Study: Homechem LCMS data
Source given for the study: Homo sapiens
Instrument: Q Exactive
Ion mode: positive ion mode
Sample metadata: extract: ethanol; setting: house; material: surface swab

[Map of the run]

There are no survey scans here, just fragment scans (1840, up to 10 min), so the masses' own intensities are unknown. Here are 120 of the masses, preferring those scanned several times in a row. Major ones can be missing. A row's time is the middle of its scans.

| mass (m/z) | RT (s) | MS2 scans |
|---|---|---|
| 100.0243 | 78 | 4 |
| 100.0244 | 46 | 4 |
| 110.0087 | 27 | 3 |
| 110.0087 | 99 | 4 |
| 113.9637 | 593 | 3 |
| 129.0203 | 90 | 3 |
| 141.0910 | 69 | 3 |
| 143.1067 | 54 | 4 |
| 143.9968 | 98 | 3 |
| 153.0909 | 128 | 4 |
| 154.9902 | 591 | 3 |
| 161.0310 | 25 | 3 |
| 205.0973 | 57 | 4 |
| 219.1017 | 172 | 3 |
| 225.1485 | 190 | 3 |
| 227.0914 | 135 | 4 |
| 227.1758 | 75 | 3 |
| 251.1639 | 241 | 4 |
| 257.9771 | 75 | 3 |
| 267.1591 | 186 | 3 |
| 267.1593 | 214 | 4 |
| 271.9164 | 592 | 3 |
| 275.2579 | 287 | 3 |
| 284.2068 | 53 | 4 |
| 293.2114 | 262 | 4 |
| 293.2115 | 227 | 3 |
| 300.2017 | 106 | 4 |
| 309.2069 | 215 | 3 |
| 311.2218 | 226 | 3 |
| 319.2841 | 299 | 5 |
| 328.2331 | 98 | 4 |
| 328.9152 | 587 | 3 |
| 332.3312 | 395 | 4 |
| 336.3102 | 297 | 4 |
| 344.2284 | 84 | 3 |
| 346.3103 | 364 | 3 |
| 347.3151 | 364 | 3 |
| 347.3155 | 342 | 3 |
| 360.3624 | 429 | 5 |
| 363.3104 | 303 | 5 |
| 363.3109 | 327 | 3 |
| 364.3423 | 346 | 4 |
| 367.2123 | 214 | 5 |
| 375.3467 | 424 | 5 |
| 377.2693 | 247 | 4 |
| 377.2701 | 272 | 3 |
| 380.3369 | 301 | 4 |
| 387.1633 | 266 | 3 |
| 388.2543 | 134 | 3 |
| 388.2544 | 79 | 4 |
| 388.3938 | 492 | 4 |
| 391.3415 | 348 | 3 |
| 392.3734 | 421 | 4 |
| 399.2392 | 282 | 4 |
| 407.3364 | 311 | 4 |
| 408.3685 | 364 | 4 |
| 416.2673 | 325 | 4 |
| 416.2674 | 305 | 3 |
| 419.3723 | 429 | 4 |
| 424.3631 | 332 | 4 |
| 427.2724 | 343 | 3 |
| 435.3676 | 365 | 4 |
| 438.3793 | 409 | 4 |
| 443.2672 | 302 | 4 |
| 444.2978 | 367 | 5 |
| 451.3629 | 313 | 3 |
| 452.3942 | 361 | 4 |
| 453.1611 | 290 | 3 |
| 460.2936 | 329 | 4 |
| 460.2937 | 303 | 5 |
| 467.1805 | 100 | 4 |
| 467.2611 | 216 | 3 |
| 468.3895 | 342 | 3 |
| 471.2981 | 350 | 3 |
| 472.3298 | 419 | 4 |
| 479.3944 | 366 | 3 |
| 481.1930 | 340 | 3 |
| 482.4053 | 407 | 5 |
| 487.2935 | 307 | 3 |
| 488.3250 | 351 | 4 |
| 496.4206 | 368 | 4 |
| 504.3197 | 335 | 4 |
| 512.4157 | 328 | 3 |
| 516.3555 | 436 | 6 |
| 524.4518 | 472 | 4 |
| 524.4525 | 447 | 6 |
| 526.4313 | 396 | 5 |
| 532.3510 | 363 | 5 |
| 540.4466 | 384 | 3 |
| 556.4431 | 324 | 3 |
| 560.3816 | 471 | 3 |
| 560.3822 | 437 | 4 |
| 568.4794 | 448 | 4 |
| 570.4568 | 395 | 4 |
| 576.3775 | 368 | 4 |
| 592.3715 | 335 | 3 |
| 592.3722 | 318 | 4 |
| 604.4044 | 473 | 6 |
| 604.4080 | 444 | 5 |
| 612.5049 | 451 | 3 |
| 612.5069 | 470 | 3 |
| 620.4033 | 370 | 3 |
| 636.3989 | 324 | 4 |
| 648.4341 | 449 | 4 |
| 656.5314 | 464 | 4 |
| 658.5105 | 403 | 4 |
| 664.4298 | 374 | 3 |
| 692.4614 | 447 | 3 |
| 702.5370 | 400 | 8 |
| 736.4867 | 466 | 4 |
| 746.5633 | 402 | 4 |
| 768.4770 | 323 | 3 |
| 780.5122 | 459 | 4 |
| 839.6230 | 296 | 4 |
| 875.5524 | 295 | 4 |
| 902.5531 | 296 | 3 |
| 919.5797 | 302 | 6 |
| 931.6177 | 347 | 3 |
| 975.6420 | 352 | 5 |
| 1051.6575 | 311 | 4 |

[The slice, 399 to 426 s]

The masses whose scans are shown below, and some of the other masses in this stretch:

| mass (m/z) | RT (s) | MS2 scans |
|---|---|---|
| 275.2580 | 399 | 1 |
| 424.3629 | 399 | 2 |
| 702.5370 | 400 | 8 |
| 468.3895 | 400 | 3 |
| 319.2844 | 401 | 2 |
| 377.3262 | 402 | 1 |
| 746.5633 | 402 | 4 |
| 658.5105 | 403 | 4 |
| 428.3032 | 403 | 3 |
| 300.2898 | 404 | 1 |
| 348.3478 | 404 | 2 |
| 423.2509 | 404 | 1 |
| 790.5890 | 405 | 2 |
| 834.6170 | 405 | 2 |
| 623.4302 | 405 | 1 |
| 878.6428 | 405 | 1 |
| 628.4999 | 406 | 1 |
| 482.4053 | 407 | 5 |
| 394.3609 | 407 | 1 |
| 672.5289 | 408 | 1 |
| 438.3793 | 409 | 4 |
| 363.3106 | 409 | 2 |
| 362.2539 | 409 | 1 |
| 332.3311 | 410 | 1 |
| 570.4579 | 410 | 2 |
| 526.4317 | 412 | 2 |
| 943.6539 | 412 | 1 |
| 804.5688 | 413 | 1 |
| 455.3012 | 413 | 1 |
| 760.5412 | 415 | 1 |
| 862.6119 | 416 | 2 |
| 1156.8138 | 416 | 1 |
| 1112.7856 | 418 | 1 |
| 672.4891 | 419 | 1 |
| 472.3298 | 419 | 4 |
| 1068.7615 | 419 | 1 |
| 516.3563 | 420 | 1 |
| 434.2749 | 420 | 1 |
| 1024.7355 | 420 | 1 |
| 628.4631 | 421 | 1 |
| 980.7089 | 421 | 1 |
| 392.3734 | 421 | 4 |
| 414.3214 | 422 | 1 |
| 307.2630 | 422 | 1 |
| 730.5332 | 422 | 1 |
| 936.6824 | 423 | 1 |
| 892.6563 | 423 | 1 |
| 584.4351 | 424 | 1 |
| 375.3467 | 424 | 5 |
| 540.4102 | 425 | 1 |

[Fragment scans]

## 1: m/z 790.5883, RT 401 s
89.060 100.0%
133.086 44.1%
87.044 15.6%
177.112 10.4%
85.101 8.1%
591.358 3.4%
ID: Likely formula C39H80O14 ([M+NH4]+, ion C39H84NO14+).
Possible structures for C39H80O14 [M+NH4]+ (probability):
- CCCCCCCCCCCCCOCCOCCOCCOCCOCCOCCOCCOCCOCCOCCOCCOCCOCCO: 45%
- CC(C)CCCCCCCCCCOCCOCCOCCOCCOCCOCCOCCOCCOCCOCCOCCOCCOCCO: 5%
- something else: 50%
Assigned peaks:
- 177.112 C8H17O4+
- 89.060 C4H9O2+
- 87.044 C4H7O2+
- 85.101 C6H13+

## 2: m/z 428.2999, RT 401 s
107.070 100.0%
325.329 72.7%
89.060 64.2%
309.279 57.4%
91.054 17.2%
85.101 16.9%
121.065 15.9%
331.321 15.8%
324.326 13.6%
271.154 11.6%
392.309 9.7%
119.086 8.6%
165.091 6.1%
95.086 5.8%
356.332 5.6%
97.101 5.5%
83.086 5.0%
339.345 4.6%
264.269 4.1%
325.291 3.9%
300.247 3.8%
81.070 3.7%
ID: Likely formula C23H38O6 ([M+NH4]+, ion C23H42NO6+). A better scan would help confirm this.
Possible structures for C23H38O6 [M+NH4]+ (probability):
- CC(C)(C)CC(C)(C)c1ccc(OCCOCCOCCOCCOC=O)cc1 (in silico): 15%
- something else: 85%
Assigned peaks:
- 309.279 C20H37O2+
- 271.154 C14H23O5+
- 264.269 C18H34N+
- 165.091 C10H13O2+
- 121.065 C8H9O+
- 119.086 C9H11+
- 107.070 C4H11O3+
- 97.101 C7H13+
- 95.086 C7H11+
- 91.054 C7H7+
- 85.101 C6H13+
- 83.086 C6H11+

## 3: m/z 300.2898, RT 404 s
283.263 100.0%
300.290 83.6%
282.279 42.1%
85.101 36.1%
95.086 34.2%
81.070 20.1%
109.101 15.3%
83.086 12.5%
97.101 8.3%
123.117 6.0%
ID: [M+H]+ of C18H37NO2; probably Palmitoylethanolamide, CCCCCCCCCCCCCCCC(=O)NCCO or a near isomer. Class: Organonitrogen compounds.
Assigned peaks:
- 300.290 precursor
- 283.263 C18H35O2+ (NH3 lost)
- 282.279 C18H36NO+ (H2O lost)
- 123.117 C9H15+
- 109.101 C8H13+
- 97.101 C7H13+
- 95.086 C7H11+
- 85.101 C6H13+
- 83.086 C6H11+
- 81.070 C6H9+

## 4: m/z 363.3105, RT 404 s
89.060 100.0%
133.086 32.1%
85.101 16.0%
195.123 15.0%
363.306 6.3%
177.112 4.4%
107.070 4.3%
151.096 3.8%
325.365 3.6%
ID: [M+H]+ of C20H42O5; a weak lead is 3,6,9,12-Tetraoxatetracosan-1-ol, CCCCCCCCCCCCOCCOCCOCCOCCO or something close to it. Class: Organooxygen compounds.
Possible structures for C20H42O5 [M+H]+ (probability):
- 3,6,9,12-Tetraoxatetracosan-1-ol, CCCCCCCCCCCCOCCOCCOCCOCCO: 30%
- 2-[2-[2-[2-(3-methylundecoxy)ethoxy]ethoxy]ethoxy]ethanol, CCCCCCCCC(C)CCOCCOCCOCCOCCO: 3%
- something else: 67%
Assigned peaks:
- 363.306 precursor
- 195.123 C8H19O5+
- 107.070 C4H11O3+
- 85.101 C6H13+

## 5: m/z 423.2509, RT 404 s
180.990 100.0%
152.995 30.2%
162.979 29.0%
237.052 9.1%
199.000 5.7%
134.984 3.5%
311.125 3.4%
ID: [M+H]+ of C20H39O7P; best candidate, uncertain: dibutyl 2-dibutoxyphosphorylbutanedioate, CCCCOC(=O)CC(C(=O)OCCCC)P(=O)(OCCCC)OCCCC. Class: Organic phosphonic acids and derivatives.
Possible structures for C20H39O7P [M+H]+ (probability):
- dibutyl 2-dibutoxyphosphorylbutanedioate, CCCCOC(=O)CC(C(=O)OCCCC)P(=O)(OCCCC)OCCCC: 63%
- something else: 37%
Assigned peaks:
- 237.052 C8H14O6P+
- 199.000 C4H8O7P+
- 180.990 C4H6O6P+
- 162.979 C4H4O5P+
- 152.995 C3H6O5P+

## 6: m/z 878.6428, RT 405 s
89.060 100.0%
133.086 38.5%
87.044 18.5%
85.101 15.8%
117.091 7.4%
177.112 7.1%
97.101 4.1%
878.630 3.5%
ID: Ion formula probably C43H92NO16+.
Possible structures for C43H88O16 [M+NH4]+ (probability):
- CCCCCCCCCCCCCOCCOCCOCCOCCOCCOCCOCCOCCOCCOCCOCCOCCOCCOCCOCCO: 34%
- something else: 66%
Assigned peaks:
- 177.112 C8H17O4+
- 117.091 C6H13O2+
- 97.101 C7H13+
- 89.060 C4H9O2+
- 87.044 C4H7O2+
- 85.101 C6H13+

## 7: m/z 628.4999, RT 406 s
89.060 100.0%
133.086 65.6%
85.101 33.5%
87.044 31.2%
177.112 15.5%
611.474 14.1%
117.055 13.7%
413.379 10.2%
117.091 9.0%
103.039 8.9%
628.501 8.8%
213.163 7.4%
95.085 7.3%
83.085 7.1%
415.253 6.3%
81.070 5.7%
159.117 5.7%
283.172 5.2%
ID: Likely formula C32H66O10 ([M+NH4]+, ion C32H70NO10+). Class: Organooxygen compounds. A better scan would help confirm this.
Possible structures for C32H66O10 [M+NH4]+ (probability):
- CCCCCCCCCCCCCCOCCOCCOCCOCCOCCOCCOCCOCCOCCO: 40%
- something else: 60%
Assigned peaks:
- 628.501 precursor
- 611.474 C32H67O10+ (NH3 lost)
- 415.253 C18H39O10+
- 213.163 C16H21+
- 177.112 C8H17O4+
- 159.117 C12H15+
- 117.091 C6H13O2+
- 117.055 C5H9O3+
- 103.039 C4H7O3+
- 95.085 C7H11+
- 89.060 C4H9O2+
- 87.044 C4H7O2+
- 85.101 C6H13+
- 83.085 C6H11+
- 81.070 C6H9+

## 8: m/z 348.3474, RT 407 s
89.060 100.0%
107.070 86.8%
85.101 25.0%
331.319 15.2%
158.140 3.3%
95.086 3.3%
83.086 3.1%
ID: Likely formula C20H42O3 ([M+NH4]+, ion C20H46NO3+). Class: Organooxygen compounds.
Possible structures for C20H42O3 [M+NH4]+ (probability):
- 2-(2-hexadecoxyethoxy)ethanol, CCCCCCCCCCCCCCCCOCCOCCO: 45%
- something else: 55%
Assigned peaks:
- 331.319 C20H43O3+ (NH3 lost)
- 107.070 C4H11O3+
- 85.101 C6H13+

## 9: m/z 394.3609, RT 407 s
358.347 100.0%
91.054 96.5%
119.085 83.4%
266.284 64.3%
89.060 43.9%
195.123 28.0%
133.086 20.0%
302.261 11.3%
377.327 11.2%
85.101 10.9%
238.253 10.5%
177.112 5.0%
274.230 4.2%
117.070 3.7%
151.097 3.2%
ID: By mass alone: 119.085 C9H11+, 91.054 C7H7+, 89.060 C4H9O2+, 85.101 C6H13+. Often a marker: 91.054 (benzyl or tropylium), 89.060 (polyethylene glycol unit); isomers are possible. No formula scored well. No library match.

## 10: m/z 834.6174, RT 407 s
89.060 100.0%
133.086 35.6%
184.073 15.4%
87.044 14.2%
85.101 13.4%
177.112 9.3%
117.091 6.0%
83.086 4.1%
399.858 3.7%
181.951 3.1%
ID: [M+NH4]+ of C41H84O15; a weak lead is CCCCCCCCCCCCCOCCOCCOCCOCCOCCOCCOCCOCCOCCOCCOCCOCCOCCOCCO or something close to it. Class: Organooxygen compounds.
Possible structures for C41H84O15 [M+NH4]+ (probability):
- CCCCCCCCCCCCCOCCOCCOCCOCCOCCOCCOCCOCCOCCOCCOCCOCCOCCOCCO: 37%
- CC(C)CCCCCCCCCCOCCOCCOCCOCCOCCOCCOCCOCCOCCOCCOCCOCCOCCOCCO: 5%
- something else: 58%
Assigned peaks:
- 177.112 C8H17O4+
- 117.091 C6H13O2+
- 89.060 C4H9O2+
- 87.044 C4H7O2+
- 85.101 C6H13+
- 83.086 C6H11+

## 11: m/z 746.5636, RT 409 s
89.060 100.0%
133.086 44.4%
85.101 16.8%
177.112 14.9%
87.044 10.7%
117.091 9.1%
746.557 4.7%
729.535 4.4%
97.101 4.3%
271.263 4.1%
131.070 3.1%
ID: [M+NH4]+ of C37H76O13; a weak lead is CCCCCCCCCCCCCOCCOCCOCCOCCOCCOCCOCCOCCOCCOCCOCCOCCO or something close to it.
Possible structures for C37H76O13 [M+NH4]+ (probability):
- CCCCCCCCCCCCCOCCOCCOCCOCCOCCOCCOCCOCCOCCOCCOCCOCCO: 37%
- CC(C)CCCCCCCCCCOCCOCCOCCOCCOCCOCCOCCOCCOCCOCCOCCOCCO: 4%
- something else: 59%
Assigned peaks:
- 746.557 precursor
- 729.535 C37H77O13+ (NH3 lost)
- 271.263 C17H35O2+
- 177.112 C8H17O4+
- 117.091 C6H13O2+
- 97.101 C7H13+
- 89.060 C4H9O2+
- 87.044 C4H7O2+
- 85.101 C6H13+

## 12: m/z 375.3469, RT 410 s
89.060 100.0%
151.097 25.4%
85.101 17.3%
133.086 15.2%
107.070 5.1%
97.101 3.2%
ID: [M+H]+ of C22H46O4; probably 2-[2-(2-hexadecoxyethoxy)ethoxy]ethanol, CCCCCCCCCCCCCCCCOCCOCCOCCO or a near isomer. Class: Organooxygen compounds.
Assigned peaks:
- 151.097 C6H15O4+
- 107.070 C4H11O3+
- 85.101 C6H13+

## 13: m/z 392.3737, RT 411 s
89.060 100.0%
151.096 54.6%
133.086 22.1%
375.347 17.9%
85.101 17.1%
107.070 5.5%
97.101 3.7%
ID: Appears at about the same time as scan 12, and the two masses fit one molecule, C22H46O4, as [M+H]+ there and [M+NH4]+ here. [M+NH4]+ of C22H46O4; probably 2-[2-(2-hexadecoxyethoxy)ethoxy]ethanol, CCCCCCCCCCCCCCCCOCCOCCOCCO or a near isomer. Class: Organooxygen compounds.
Assigned peaks:
- 375.347 C22H47O4+ (NH3 lost)
- 151.096 C6H15O4+
- 107.070 C4H11O3+
- 85.101 C6H13+

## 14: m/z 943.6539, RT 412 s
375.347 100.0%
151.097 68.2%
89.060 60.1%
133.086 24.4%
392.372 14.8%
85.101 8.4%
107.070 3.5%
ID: By mass alone: 151.097 C6H15O4+, 89.060 C4H9O2+, 85.101 C6H13+. Often a marker: 89.060 (polyethylene glycol unit); isomers are possible. No formula scored well. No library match.

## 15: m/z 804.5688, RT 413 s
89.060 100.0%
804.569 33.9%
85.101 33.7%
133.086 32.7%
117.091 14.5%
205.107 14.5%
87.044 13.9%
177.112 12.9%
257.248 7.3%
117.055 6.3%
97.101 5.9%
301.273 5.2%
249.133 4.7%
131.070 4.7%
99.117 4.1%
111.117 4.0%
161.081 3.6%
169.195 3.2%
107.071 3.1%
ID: Ion formula probably C39H82NO15+. A better scan would help confirm this.
Possible structures for C39H78O15 [M+NH4]+ (probability):
- CCCCCCCCCCCCCOCCOCCOCCOCCOCCOCCOCCOCCOCCOCCOCCOCCOCC(=O)O: 28%
- something else: 72%
Assigned peaks:
- 804.569 precursor
- 301.273 C18H37O3+
- 257.248 C16H33O2+
- 249.133 C11H21O6+
- 205.107 C9H17O5+
- 177.112 C8H17O4+
- 131.070 C6H11O3+
- 117.091 C6H13O2+
- 117.055 C5H9O3+
- 111.117 C8H15+
- 99.117 C7H15+
- 97.101 C7H13+
- 89.060 C4H9O2+
- 87.044 C4H7O2+
- 85.101 C6H13+

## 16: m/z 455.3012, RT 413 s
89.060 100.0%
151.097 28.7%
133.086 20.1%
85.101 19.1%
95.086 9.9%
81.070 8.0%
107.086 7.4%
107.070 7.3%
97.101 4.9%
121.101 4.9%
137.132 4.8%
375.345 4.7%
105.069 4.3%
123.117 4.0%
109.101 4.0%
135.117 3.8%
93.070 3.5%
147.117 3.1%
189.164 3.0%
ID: Formula candidates: C25H43O7+ 0.62. Under C25H43O7+: fragment formulas: 151.097 C6H15O4+, 137.132 C10H17+, 123.117 C9H15+, 121.101 C9H13+, 107.086 C8H11+, 107.070 C4H11O3+, 105.069 C8H9+, 97.101 C7H13+, 95.086 C7H11+, 85.101 C6H13+, 81.070 C6H9+. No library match.

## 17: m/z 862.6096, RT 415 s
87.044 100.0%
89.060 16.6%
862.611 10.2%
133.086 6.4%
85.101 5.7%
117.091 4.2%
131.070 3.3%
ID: [M+NH4]+ of C42H84O16; a weak lead is CCCCCCCCCCCCCC(=O)OCCOCCOCCOCCOCCOCCOCCOCCOCCOCCOCCOCCOCCOCCO or something close to it. A better scan would help confirm this.
Assigned peaks:
- 862.611 precursor
- 117.091 C6H13O2+
- 89.060 C4H9O2+
- 87.044 C4H7O2+
- 85.101 C6H13+

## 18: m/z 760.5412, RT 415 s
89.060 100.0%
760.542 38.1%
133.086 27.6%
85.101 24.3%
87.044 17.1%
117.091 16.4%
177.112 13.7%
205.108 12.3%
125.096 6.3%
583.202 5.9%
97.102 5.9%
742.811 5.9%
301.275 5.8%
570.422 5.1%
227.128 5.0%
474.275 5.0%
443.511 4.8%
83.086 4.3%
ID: Ion formula probably C37H78NO14+. A better scan would help confirm this.
Possible structures for C37H74O14 [M+NH4]+ (probability):
- CCCCCCCCCCCCCOCCOCCOCCOCCOCCOCCOCCOCCOCCOCCOCCOCC(=O)O: 30%
- something else: 70%
Assigned peaks:
- 760.542 precursor
- 570.422 C28H60NO10+
- 301.275 C18H37O3+
- 227.128 C12H19O4+
- 205.108 C9H17O5+
- 177.112 C8H17O4+
- 125.096 C8H13O+
- 117.091 C6H13O2+
- 97.102 C7H13+
- 89.060 C4H9O2+
- 87.044 C4H7O2+
- 85.101 C6H13+
- 83.086 C6H11+

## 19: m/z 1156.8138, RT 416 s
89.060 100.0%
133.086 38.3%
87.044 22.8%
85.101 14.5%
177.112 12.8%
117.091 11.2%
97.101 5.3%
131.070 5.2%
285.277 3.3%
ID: By mass alone: 131.070 C6H11O3+, 117.091 C6H13O2+, 97.101 C7H13+, 89.060 C4H9O2+, 87.044 C4H7O2+, 85.101 C6H13+. Often a marker: 89.060 (polyethylene glycol unit); isomers are possible. No formula scored well. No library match.

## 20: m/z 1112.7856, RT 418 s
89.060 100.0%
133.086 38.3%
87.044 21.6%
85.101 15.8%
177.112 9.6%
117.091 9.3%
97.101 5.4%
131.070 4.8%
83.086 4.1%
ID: [M+NH4]+ of C54H110O21; a weak lead is CCCCCCCCCCCCCCOCCOCCOCCOCCOCCOCCOCCOCCOCCOCCOCCOCCOCCOCCOCCOCCOCCOCCOCCOCCO or something close to it. Class: Organooxygen compounds.
Assigned peaks:
- 177.112 C8H17O4+
- 131.070 C6H11O3+
- 117.091 C6H13O2+
- 97.101 C7H13+
- 89.060 C4H9O2+
- 87.044 C4H7O2+
- 85.101 C6H13+
- 83.086 C6H11+

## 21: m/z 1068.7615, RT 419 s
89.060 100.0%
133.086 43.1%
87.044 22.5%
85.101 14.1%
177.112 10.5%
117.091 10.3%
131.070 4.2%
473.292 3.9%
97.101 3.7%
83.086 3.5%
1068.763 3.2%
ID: [M+NH4]+ of C52H106O20; a weak lead is CCCCCCCCCCCCCCOCCOCCOCCOCCOCCOCCOCCOCCOCCOCCOCCOCCOCCOCCOCCOCCOCCOCCOCCO or something close to it.
Possible structures for C52H106O20 [M+NH4]+ (probability):
- CCCCCCCCCCCCCCOCCOCCOCCOCCOCCOCCOCCOCCOCCOCCOCCOCCOCCOCCOCCOCCOCCOCCOCCO: 34%
- something else: 66%
Assigned peaks:
- 1068.763 precursor
- 177.112 C8H17O4+
- 131.070 C6H11O3+
- 117.091 C6H13O2+
- 89.060 C4H9O2+
- 87.044 C4H7O2+
- 85.101 C6H13+

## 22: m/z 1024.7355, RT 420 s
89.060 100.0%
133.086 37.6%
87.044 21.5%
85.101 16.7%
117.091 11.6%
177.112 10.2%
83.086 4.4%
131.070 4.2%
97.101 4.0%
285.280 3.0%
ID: [M+NH4]+ of C50H102O19; a weak lead is CCCCCCCCCCCCCCOCCOCCOCCOCCOCCOCCOCCOCCOCCOCCOCCOCCOCCOCCOCCOCCOCCOCCO or something close to it.
Possible structures for C50H102O19 [M+NH4]+ (probability):
- CCCCCCCCCCCCCCOCCOCCOCCOCCOCCOCCOCCOCCOCCOCCOCCOCCOCCOCCOCCOCCOCCOCCO: 33%
- something else: 67%
Assigned peaks:
- 177.112 C8H17O4+
- 131.070 C6H11O3+
- 117.091 C6H13O2+
- 89.060 C4H9O2+
- 87.044 C4H7O2+
- 85.101 C6H13+
- 83.086 C6H11+

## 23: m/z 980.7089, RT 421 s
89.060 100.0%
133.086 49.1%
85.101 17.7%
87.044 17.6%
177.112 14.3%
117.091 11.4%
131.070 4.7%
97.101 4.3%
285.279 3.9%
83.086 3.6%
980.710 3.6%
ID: [M+NH4]+ of C48H98O18; a weak lead is CCCCCCCCCCCCCCOCCOCCOCCOCCOCCOCCOCCOCCOCCOCCOCCOCCOCCOCCOCCOCCOCCO or something close to it.
Possible structures for C48H98O18 [M+NH4]+ (probability):
- CCCCCCCCCCCCCCOCCOCCOCCOCCOCCOCCOCCOCCOCCOCCOCCOCCOCCOCCOCCOCCOCCO: 30%
- something else: 70%
Assigned peaks:
- 980.710 precursor
- 177.112 C8H17O4+
- 131.070 C6H11O3+
- 117.091 C6H13O2+
- 97.101 C7H13+
- 89.060 C4H9O2+
- 87.044 C4H7O2+
- 85.101 C6H13+

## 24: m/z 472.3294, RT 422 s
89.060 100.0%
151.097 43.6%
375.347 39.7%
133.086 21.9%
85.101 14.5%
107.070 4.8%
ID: [M+NH4]+ of C22H46O7S; a weak lead is 2-[2-(2-hexadecoxyethoxy)ethoxy]ethyl hydrogen sulfate, CCCCCCCCCCCCCCCCOCCOCCOCCOS(=O)(=O)O or something close to it. Class: Organic sulfuric acids and derivatives.
Assigned peaks:
- 375.347 C22H47O4+ (H3NO3S lost)
- 151.097 C6H15O4+
- 107.070 C4H11O3+
- 89.060 C4H9O2+
- 85.101 C6H13+

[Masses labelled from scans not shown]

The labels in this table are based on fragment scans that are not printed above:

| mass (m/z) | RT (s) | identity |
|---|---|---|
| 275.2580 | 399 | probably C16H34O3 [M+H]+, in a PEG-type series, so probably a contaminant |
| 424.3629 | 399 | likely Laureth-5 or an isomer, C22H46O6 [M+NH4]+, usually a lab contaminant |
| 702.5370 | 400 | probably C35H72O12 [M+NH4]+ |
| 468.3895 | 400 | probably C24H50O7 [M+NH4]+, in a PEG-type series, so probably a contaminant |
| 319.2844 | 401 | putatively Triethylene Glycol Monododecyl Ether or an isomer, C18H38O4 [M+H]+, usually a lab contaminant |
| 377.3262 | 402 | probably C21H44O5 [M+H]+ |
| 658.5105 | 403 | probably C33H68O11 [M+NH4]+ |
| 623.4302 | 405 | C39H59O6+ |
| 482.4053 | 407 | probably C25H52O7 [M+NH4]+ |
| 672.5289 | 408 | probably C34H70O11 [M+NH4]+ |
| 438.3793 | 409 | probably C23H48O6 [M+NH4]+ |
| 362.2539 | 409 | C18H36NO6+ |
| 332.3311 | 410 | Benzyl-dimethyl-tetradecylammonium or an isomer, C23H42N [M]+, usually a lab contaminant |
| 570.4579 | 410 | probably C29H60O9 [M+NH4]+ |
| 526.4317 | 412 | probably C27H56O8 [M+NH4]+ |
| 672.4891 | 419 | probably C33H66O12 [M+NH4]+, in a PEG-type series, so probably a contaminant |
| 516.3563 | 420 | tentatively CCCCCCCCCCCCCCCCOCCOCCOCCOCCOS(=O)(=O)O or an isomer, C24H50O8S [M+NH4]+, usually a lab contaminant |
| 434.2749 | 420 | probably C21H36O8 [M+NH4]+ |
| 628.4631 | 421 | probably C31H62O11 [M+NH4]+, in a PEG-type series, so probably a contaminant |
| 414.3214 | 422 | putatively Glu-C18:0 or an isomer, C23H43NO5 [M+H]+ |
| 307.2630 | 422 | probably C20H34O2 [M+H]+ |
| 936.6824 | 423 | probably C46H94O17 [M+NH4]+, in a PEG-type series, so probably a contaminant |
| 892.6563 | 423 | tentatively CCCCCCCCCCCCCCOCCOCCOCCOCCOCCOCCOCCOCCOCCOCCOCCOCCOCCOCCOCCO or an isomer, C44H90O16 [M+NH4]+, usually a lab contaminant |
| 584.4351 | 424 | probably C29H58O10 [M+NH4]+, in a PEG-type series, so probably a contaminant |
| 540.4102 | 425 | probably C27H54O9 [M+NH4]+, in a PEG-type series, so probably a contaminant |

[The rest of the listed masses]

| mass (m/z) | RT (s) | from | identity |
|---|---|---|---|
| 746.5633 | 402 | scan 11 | tentatively CCCCCCCCCCCCCOCCOCCOCCOCCOCCOCCOCCOCCOCCOCCOCCOCCO or an isomer, C37H76O13 [M+NH4]+, usually a lab contaminant |
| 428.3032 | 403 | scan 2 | probably C23H38O6 [M+NH4]+, in a PEG-type series, so probably a contaminant |
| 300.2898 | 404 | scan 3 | likely Palmitoylethanolamide or an isomer, C18H37NO2 [M+H]+ |
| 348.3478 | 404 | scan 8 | probably C20H42O3 [M+NH4]+ |
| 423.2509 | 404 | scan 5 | tentatively dibutyl 2-dibutoxyphosphorylbutanedioate, C20H39O7P [M+H]+, usually a lab contaminant |
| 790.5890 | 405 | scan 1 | probably C39H80O14 [M+NH4]+ |
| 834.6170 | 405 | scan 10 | tentatively CCCCCCCCCCCCCOCCOCCOCCOCCOCCOCCOCCOCCOCCOCCOCCOCCOCCOCCO or an isomer, C41H84O15 [M+NH4]+, usually a lab contaminant |
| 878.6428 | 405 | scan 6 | tentatively C43H92NO16+ |
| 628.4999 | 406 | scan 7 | probably C32H66O10 [M+NH4]+ |
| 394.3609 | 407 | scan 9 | no label |
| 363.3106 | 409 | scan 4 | tentatively 3,6,9,12-Tetraoxatetracosan-1-ol or an isomer, C20H42O5 [M+H]+, usually a lab contaminant |
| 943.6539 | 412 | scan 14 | no label |
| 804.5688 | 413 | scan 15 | tentatively C39H82NO15+ |
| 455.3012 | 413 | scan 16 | no label |
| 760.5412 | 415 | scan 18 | tentatively C37H78NO14+ |
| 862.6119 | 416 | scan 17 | tentatively CCCCCCCCCCCCCC(=O)OCCOCCOCCOCCOCCOCCOCCOCCOCCOCCOCCOCCOCCOCCO or an isomer, C42H84O16 [M+NH4]+, usually a lab contaminant |
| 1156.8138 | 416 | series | probably a PEG-type polymer or detergent, in a series 44.026 Da apart in neutral mass |
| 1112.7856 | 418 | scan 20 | tentatively CCCCCCCCCCCCCCOCCOCCOCCOCCOCCOCCOCCOCCOCCOCCOCCOCCOCCOCCOCCOCCOCCOCCOCCOCCO or an isomer, C54H110O21 [M+NH4]+, usually a lab contaminant |
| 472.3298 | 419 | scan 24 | tentatively 2-[2-(2-hexadecoxyethoxy)ethoxy]ethyl hydrogen sulfate or an isomer, C22H46O7S [M+NH4]+, usually a lab contaminant |
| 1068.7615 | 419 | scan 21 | tentatively CCCCCCCCCCCCCCOCCOCCOCCOCCOCCOCCOCCOCCOCCOCCOCCOCCOCCOCCOCCOCCOCCOCCOCCO or an isomer, C52H106O20 [M+NH4]+, usually a lab contaminant |
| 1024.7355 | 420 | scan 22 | tentatively CCCCCCCCCCCCCCOCCOCCOCCOCCOCCOCCOCCOCCOCCOCCOCCOCCOCCOCCOCCOCCOCCOCCO or an isomer, C50H102O19 [M+NH4]+, usually a lab contaminant |
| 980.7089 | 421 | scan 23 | tentatively CCCCCCCCCCCCCCOCCOCCOCCOCCOCCOCCOCCOCCOCCOCCOCCOCCOCCOCCOCCOCCOCCO or an isomer, C48H98O18 [M+NH4]+, usually a lab contaminant |
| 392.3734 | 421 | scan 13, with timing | probably [M+NH4]+ of the molecule that gives 375.3467 (likely 2-[2-(2-hexadecoxyethoxy)ethoxy]ethanol or an isomer), usually a lab contaminant |
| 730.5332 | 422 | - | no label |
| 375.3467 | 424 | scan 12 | likely 2-[2-(2-hexadecoxyethoxy)ethoxy]ethanol or an isomer, C22H46O4 [M+H]+, usually a lab contaminant |

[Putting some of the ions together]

- At 424 s, 2 masses probably come from one molecule, likely 2-[2-(2-hexadecoxyethoxy)ethoxy]ethanol or an isomer (C22H46O4), usually a lab contaminant: 375.3467 [M+H]+ and 392.3734 [M+NH4]+.